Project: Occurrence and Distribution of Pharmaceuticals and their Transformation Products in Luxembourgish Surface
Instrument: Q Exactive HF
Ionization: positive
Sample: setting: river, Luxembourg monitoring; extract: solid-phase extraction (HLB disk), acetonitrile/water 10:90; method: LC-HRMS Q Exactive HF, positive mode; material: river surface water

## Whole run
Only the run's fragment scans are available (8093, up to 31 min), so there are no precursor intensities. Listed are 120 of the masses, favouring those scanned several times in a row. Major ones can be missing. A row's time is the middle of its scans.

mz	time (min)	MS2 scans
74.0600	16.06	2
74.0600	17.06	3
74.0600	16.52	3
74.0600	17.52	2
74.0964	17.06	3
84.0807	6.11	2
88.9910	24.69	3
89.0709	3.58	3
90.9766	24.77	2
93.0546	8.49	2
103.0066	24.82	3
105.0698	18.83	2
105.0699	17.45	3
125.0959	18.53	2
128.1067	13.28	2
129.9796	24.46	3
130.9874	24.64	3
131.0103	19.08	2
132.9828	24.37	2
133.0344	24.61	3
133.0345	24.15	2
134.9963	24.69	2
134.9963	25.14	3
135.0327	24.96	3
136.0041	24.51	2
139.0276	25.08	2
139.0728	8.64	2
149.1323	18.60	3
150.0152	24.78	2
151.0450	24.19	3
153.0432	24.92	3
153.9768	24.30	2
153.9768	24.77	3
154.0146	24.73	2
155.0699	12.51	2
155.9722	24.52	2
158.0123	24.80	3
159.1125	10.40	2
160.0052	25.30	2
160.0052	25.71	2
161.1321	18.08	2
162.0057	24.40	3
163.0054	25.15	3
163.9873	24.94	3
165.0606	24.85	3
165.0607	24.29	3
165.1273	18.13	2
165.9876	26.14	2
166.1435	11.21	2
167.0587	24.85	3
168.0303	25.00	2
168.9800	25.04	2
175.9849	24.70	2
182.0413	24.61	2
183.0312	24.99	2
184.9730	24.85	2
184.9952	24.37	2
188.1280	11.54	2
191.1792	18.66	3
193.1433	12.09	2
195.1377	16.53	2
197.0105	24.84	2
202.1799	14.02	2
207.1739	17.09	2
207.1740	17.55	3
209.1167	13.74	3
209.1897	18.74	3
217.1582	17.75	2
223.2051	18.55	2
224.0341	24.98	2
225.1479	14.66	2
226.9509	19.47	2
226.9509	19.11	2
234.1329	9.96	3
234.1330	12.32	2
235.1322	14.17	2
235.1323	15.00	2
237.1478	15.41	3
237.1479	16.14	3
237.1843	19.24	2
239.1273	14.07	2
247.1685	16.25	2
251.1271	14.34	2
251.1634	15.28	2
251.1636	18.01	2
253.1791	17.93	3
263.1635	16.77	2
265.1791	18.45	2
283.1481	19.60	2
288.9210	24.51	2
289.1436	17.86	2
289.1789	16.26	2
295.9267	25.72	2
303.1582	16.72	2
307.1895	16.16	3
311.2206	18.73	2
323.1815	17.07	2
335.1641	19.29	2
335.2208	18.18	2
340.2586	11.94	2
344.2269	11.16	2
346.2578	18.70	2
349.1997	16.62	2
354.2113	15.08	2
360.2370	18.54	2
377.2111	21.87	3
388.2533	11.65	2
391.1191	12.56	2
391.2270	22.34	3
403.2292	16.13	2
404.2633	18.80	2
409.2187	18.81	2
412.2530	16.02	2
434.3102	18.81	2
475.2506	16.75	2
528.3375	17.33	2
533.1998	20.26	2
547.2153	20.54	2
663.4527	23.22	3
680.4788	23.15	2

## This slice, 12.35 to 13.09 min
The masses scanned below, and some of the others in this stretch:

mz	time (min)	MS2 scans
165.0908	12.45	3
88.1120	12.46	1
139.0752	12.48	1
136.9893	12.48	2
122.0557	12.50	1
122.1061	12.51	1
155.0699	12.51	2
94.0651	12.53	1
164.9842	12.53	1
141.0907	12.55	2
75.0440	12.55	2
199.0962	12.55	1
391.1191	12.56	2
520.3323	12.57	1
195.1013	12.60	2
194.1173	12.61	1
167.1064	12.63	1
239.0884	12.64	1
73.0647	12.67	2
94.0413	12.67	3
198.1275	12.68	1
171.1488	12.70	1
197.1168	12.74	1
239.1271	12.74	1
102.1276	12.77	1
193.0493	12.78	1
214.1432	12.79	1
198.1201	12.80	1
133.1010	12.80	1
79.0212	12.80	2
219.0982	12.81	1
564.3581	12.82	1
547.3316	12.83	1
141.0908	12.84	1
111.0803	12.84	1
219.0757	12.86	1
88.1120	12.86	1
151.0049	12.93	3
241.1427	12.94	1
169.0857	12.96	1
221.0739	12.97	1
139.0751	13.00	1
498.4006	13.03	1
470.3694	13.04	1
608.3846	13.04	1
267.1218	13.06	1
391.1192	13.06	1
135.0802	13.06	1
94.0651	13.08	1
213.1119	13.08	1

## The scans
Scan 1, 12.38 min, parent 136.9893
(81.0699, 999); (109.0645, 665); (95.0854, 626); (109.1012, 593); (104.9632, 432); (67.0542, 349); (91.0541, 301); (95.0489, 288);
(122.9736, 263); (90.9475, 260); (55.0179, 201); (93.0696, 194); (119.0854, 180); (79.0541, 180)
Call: Reads as iron adduct ion (FeC2H9O3+). This scan alone may not settle the call. (p = 0.95)

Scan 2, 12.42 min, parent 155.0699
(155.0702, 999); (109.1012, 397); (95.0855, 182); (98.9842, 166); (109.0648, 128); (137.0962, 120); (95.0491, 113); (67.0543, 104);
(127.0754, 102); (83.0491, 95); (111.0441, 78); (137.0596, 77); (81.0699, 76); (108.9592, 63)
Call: Best ion formula, uncertain: C8H11O3+. May be an in-source fragment. (p = 0.87).
Peaks:
  67.0543 = C5H7+
  81.0699 = C6H9+
  83.0491 = C5H7O+
  95.0491 = C6H7O+
  109.0648 = C7H9O+
  111.0441 = C6H7O2+
  127.0754 = C7H11O2+
  137.0596 = C8H9O2+
  155.0702 = precursor

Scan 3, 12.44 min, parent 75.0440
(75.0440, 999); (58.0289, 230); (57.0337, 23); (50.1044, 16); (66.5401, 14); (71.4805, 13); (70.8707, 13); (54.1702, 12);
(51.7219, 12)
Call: Ion C3H7O2+, likely [M+H]+ of C3H6O2; structure open.

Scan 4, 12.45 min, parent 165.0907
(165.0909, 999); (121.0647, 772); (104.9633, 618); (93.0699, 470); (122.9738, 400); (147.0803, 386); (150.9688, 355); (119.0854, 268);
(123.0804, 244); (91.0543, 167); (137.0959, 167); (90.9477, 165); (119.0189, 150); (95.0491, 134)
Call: The ion is C10H13O2+. May be an in-source fragment. (p = 0.99).
Peaks:
  91.0543 = C7H7+
  93.0699 = C7H9+
  95.0491 = C6H7O+
  119.0854 = C9H11+
  121.0647 = C8H9O+
  123.0804 = C8H11O+
  137.0959 = C9H13O+
  147.0803 = C10H11O+
  165.0909 = precursor

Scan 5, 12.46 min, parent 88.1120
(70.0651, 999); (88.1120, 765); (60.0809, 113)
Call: Ion C5H14N+, likely [M+H]+ of C5H13N; structure open.

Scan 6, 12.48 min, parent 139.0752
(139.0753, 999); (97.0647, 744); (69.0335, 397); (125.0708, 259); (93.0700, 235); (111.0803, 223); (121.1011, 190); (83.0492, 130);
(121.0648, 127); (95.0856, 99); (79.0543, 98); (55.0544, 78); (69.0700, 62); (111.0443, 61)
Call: Ion C8H11O2+, likely [M+H]+ of C8H10O2; structure open. (p = 0.93).
Peaks:
  55.0544 = C4H7+
  69.0335 = C4H5O+
  69.0700 = C5H9+
  79.0543 = C6H7+
  83.0492 = C5H7O+
  93.0700 = C7H9+
  95.0856 = C7H11+
  97.0647 = C6H9O+
  111.0443 = C6H7O2+
  111.0803 = C7H11O+
  121.0648 = C8H9O+
  139.0753 = precursor

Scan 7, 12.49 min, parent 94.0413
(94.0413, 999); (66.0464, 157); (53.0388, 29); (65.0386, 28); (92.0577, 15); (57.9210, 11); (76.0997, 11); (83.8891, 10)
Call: Mass differences fit CO to 66.0464. By mass alone: 65.0386 C5H5+, 53.0388 C4H5+. Formula: undetermined. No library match.

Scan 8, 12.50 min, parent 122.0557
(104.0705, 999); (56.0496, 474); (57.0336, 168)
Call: By mass alone: 56.0496 C3H6N+. Formula: undetermined. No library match.

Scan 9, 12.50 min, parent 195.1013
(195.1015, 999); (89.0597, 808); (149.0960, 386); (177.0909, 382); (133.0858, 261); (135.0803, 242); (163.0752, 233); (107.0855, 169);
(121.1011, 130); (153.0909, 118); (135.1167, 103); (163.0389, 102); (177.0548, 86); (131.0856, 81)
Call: The ion is C11H15O3+. (p = 1.00).
Peaks:
  107.0855 = C8H11+
  121.1011 = C9H13+
  131.0856 = C10H11+
  135.0803 = C9H11O+
  149.0960 = C10H13O+
  153.0909 = C9H13O2+
  163.0752 = C10H11O2+
  177.0909 = C11H13O2+
  195.1015 = precursor

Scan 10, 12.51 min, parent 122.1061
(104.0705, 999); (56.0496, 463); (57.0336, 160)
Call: Formula: undetermined. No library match.

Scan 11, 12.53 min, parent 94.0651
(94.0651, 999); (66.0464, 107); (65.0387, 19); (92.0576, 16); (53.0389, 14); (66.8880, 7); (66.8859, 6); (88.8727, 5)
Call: The ion is C6H8N+. (p = 1.00). Class: Benzene and substituted derivatives.
Peaks:
  53.0389 = C4H5+
  65.0387 = C5H5+

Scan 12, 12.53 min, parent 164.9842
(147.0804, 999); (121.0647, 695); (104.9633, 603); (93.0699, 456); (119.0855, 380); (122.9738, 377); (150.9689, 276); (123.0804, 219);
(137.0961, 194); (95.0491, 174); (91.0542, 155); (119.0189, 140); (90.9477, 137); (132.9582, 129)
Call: Reads as iron adduct ion (FeC3H9O4+). (p = 0.97)

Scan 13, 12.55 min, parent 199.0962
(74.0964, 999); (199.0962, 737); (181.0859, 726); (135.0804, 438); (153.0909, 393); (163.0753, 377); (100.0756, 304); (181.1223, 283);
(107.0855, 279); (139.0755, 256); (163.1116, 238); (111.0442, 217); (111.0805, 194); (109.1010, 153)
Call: Ion C10H15O4+, likely [M+H]+ of C10H14O4; structure open. (p = 0.78).
Peaks:
  107.0855 = C8H11+
  109.1010 = C8H13+
  111.0442 = C6H7O2+
  111.0805 = C7H11O+
  135.0804 = C9H11O+
  139.0755 = C8H11O2+
  153.0909 = C9H13O2+
  163.0753 = C10H11O2+
  181.0859 = C10H13O3+
  199.0962 = precursor

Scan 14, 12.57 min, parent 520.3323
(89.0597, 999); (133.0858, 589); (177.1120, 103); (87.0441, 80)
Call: [M+NH4]+, C22H46O12, OCCOCCOCCOCCOCCOCCOCCOCCOCCOCCOCCO, undecaethylene glycol [level 2].
Peaks:
  87.0441 = C4H7O2+
  89.0597 = C4H9O2+ (*CCOCCO)
  133.0858 = C6H13O3+ (*CCOCCOCCO)
  177.1120 = C8H17O4+ (*CCOCCOCCOCCO)

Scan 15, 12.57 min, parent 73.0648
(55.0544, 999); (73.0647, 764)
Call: Ion C4H9O+, likely [M+H]+ of C4H8O; structure open. (p = 0.95).
Candidates for C4H8O [M+H]+, with the chance of each:
  47% Butanone, CCC(C)=O
  11% 2-methylpropanal, CC(C)C=O
  42% not listed
Peaks:
  55.0544 = C4H7+
  73.0647 = precursor

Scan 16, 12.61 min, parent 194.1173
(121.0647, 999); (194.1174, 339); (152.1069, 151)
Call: Ion C11H16NO2+, likely [M+H]+ of C11H15NO2; structure open. (p = 0.92).
Candidates for C11H15NO2 [M+H]+, with the chance of each:
  25% N-ethyl-2-(4-methoxyphenyl)acetamide, CCNC(=O)Cc1ccc(OC)cc1
  4% 2-(4-methoxyphenyl)-N,N-dimethylacetamide, COc1ccc(CC(=O)N(C)C)cc1
  71% not listed
Peaks:
  121.0647 = C8H9O+
  152.1069 = C9H14NO+
  194.1174 = precursor

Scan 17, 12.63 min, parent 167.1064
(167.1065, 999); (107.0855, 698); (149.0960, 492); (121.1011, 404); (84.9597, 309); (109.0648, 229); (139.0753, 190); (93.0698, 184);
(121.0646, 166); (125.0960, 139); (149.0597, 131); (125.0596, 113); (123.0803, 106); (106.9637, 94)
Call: The ion is C10H15O2+. (p = 1.00).
Peaks:
  93.0698 = C7H9+
  107.0855 = C8H11+
  109.0648 = C7H9O+
  121.0646 = C8H9O+
  121.1011 = C9H13+
  123.0803 = C8H11O+
  125.0596 = C7H9O2+
  125.0960 = C8H13O+
  139.0753 = C8H11O2+
  149.0960 = C10H13O+
  167.1065 = precursor

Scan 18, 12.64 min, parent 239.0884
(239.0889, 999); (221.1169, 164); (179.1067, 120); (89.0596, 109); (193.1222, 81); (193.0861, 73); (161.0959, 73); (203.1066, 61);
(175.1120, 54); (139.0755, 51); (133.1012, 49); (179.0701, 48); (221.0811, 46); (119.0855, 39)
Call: The ion is C10H16NaO5+. This ion alone may not settle the call.

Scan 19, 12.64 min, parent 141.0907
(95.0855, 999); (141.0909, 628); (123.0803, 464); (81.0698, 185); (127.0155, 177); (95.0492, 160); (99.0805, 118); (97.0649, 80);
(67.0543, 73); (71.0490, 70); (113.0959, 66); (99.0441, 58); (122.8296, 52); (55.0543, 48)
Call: The ion is C8H13O2+. (p = 1.00).
Peaks:
  55.0543 = C4H7+
  67.0543 = C5H7+
  71.0490 = C4H7O+
  81.0698 = C6H9+
  95.0492 = C6H7O+
  95.0855 = C7H11+
  97.0649 = C6H9O+
  99.0441 = C5H7O2+
  99.0805 = C6H11O+
  113.0959 = C7H13O+
  123.0803 = C8H11O+
  141.0909 = precursor

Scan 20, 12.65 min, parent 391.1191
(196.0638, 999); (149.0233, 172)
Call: Possibly a dimer of the ion at 196.0638. Candidate ion formulas, none certain: C14H24N4O5PS+, score 0.16. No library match.

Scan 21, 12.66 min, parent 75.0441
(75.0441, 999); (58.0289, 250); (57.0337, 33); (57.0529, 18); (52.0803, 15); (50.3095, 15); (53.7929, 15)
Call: Ion C3H7O2+, likely [M+H]+ of C3H6O2; structure open.

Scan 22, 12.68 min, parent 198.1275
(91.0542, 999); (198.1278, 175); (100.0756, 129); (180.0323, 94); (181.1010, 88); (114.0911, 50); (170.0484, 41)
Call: The ion is C14H16N+. (p = 1.00).
Peaks:
  91.0542 = C7H7+
  181.1010 = C14H13+
  198.1278 = precursor

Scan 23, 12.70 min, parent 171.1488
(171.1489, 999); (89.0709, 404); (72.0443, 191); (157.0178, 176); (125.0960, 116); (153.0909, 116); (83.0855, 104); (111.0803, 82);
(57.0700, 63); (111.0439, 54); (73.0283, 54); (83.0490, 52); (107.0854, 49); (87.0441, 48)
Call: [M+H]+ of C9H18N2O; a weak lead is 3-Cyclohexyl-1,1-dimethylurea, CN(C)C(=O)NC1CCCCC1 or something close to it. (p = 0.56).
Candidates for C9H18N2O [M+H]+, with the chance of each:
  29% 3-Cyclohexyl-1,1-dimethylurea, CN(C)C(=O)NC1CCCCC1
  71% not listed
Peaks:
  57.0700 = C4H9+
  72.0443 = C3H6NO+
  83.0490 = C5H7O+
  83.0855 = C6H11+
  89.0709 = C3H9N2O+
  107.0854 = C8H11+
  111.0803 = C7H11O+
  125.0960 = C8H13O+
  171.1489 = precursor

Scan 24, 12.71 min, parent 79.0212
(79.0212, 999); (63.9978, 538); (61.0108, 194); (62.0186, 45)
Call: C2H6OS, seen as [M+H]+; assigned to Dimethyl sulfoxide, C[S+](C)[O-]. (p = 0.90).
Candidates for C2H6OS [M+H]+, with the chance of each:
  90% Dimethyl sulfoxide, C[S+](C)[O-]
  10% not listed
Peaks:
  61.0108 = C2H5S+
  79.0212 = precursor

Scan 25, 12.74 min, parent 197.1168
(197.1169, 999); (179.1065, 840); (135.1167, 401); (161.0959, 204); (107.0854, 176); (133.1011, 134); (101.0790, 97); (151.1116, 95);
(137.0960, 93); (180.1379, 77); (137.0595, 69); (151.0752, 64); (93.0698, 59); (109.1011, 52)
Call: [M+H]+ of Loliolide (C11H16O3); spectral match. CC1(C)CC(O)CC2(C)OC(=O)C=C12 Regioisomers cannot be ruled out by MS2.
Peaks:
  93.0698 = C7H9+
  107.0854 = C8H11+
  109.1011 = C8H13+
  133.1011 = C10H13+
  135.1167 = C10H15+
  137.0595 = C8H9O2+
  137.0960 = C9H13O+
  151.0752 = C9H11O2+
  151.1116 = C10H15O+
  161.0959 = C11H13O+
  179.1065 = C11H15O2+
  197.1169 = precursor

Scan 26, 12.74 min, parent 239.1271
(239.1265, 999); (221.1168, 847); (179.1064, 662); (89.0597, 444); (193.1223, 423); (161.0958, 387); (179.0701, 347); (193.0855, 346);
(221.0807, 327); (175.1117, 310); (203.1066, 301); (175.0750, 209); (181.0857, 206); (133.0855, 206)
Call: Ion C13H19O4+, likely [M+H]+ of C13H18O4; structure open. (p = 0.94).
Peaks:
  89.0597 = C4H9O2+
  133.0855 = C6H13O3+
  161.0958 = C11H13O+
  175.0750 = C11H11O2+
  175.1117 = C12H15O+
  179.0701 = C10H11O3+
  179.1064 = C11H15O2+
  181.0857 = C10H13O3+
  193.0855 = C11H13O3+
  193.1223 = C12H17O2+
  203.1066 = C13H15O2+
  221.1168 = C13H17O3+
  239.1265 = precursor

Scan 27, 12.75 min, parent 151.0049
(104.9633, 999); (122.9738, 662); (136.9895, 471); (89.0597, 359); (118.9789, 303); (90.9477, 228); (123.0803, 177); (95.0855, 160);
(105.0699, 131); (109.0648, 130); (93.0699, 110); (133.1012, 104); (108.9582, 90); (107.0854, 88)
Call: Likely inorganic or metal-containing ion. (p = 0.80)

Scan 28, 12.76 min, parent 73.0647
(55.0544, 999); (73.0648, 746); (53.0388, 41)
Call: Ion C4H9O+, likely [M+H]+ of C4H8O; structure open. (p = 0.95). Class: Organooxygen compounds.
Candidates for C4H8O [M+H]+, with the chance of each:
  47% Butanone, CCC(C)=O
  11% 2-methylpropanal, CC(C)C=O
  42% not listed
Peaks:
  55.0544 = C4H7+
  73.0648 = precursor

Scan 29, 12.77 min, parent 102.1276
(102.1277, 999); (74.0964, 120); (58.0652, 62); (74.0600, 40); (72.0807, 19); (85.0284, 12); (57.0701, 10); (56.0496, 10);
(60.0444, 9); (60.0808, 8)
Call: [M+H]+ of C6H15N, probably Triethylamine, CCN(CC)CC. (p = 0.75).
Candidates for C6H15N [M+H]+, with the chance of each:
  75% Triethylamine, CCN(CC)CC
  25% not listed
Peaks:
  57.0701 = C4H9+
  58.0652 = C3H8N+
  60.0808 = C3H10N+
  72.0807 = C4H10N+
  74.0964 = C4H12N+
  102.1277 = precursor

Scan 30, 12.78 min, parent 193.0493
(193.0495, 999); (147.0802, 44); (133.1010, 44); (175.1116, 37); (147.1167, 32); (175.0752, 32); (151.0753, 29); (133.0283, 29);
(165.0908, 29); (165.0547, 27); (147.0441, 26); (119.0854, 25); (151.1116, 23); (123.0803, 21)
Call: Ion C10H9O4+, likely [M+H]+ of C10H8O4; structure open.

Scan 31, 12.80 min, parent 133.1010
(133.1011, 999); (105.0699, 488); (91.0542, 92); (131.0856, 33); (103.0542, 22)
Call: The ion is C10H13+. May be an in-source fragment. (p = 1.00).
Peaks:
  91.0542 = C7H7+
  103.0542 = C8H7+
  105.0699 = C8H9+
  133.1011 = precursor

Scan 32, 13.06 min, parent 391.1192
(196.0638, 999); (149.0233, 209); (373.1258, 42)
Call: Possibly a dimer of the ion at 196.0638. Candidate ion formulas, none certain: C14H24N4O5PS+, score 0.12. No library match.

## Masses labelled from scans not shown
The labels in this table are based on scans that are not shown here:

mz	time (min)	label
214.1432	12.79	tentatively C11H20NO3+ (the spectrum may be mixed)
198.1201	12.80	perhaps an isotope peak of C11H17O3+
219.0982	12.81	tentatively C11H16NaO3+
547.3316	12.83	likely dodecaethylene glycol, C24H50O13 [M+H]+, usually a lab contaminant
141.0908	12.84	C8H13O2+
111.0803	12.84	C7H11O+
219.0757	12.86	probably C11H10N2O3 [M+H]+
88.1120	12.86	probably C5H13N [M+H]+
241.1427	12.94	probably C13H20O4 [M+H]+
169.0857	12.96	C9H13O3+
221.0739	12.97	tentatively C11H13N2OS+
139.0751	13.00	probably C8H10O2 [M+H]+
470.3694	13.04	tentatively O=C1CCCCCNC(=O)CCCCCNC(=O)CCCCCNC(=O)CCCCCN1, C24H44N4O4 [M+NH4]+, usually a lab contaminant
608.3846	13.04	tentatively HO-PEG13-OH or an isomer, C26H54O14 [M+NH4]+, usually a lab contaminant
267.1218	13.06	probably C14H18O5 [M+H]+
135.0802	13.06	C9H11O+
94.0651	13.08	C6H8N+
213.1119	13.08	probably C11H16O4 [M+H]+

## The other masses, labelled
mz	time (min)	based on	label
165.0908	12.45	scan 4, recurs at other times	C10H13O2+ (perhaps background, or a peak's tail)
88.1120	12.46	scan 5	probably C5H13N [M+H]+
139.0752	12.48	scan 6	probably C8H10O2 [M+H]+
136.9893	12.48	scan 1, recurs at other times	probably an iron adduct ion (perhaps background, or a peak's tail)
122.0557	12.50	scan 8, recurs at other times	no label (perhaps background, or a peak's tail)
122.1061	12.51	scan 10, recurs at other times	no label (perhaps background, or a peak's tail)
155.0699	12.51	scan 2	tentatively C8H11O3+
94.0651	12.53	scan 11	C6H8N+
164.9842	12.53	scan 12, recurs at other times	probably an iron adduct ion (perhaps background, or a peak's tail)
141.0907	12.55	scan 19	C8H13O2+
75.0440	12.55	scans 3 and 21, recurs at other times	probably C3H6O2 [M+H]+ (perhaps background, or a peak's tail)
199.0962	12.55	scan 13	probably C10H14O4 [M+H]+
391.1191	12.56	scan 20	no label
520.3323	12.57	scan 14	putatively undecaethylene glycol, C22H46O12 [M+NH4]+, usually a lab contaminant
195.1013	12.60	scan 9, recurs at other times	C11H15O3+ (perhaps background, or a peak's tail)
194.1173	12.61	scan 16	probably C11H15NO2 [M+H]+
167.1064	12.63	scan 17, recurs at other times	C10H15O2+ (perhaps background, or a peak's tail)
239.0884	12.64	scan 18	probably C10H16NaO5+
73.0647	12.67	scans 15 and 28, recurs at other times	probably C4H8O [M+H]+ (perhaps background, or a peak's tail)
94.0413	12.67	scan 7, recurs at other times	no label (perhaps background, or a peak's tail)
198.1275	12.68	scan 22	C14H16N+
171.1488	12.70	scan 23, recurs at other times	tentatively 3-Cyclohexyl-1,1-dimethylurea or an isomer, C9H18N2O [M+H]+ (perhaps background, or a peak's tail)
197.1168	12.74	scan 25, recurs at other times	putatively Loliolide, C11H16O3 [M+H]+ (perhaps background, or a peak's tail)
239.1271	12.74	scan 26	probably C13H18O4 [M+H]+
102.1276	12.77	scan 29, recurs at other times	likely Triethylamine, C6H15N [M+H]+, usually a lab contaminant (perhaps background, or a peak's tail)
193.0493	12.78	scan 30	probably C10H8O4 [M+H]+
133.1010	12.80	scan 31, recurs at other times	C10H13+ (perhaps background, or a peak's tail)
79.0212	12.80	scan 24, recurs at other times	Dimethyl sulfoxide, C2H6OS [M+H]+, usually a lab contaminant (perhaps background, or a peak's tail)
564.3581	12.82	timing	probably [M+NH4]+ of the molecule that gives 547.3316 (likely dodecaethylene glycol), usually a lab contaminant
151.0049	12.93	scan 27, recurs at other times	probably an inorganic or metal-containing ion (perhaps background, or a peak's tail)
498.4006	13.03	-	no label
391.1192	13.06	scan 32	no label

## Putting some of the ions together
- At 12.83 min, 2 masses probably come from one molecule, likely dodecaethylene glycol (C24H50O13), usually a lab contaminant: 547.3316 [M+H]+ and 564.3581 [M+NH4]+.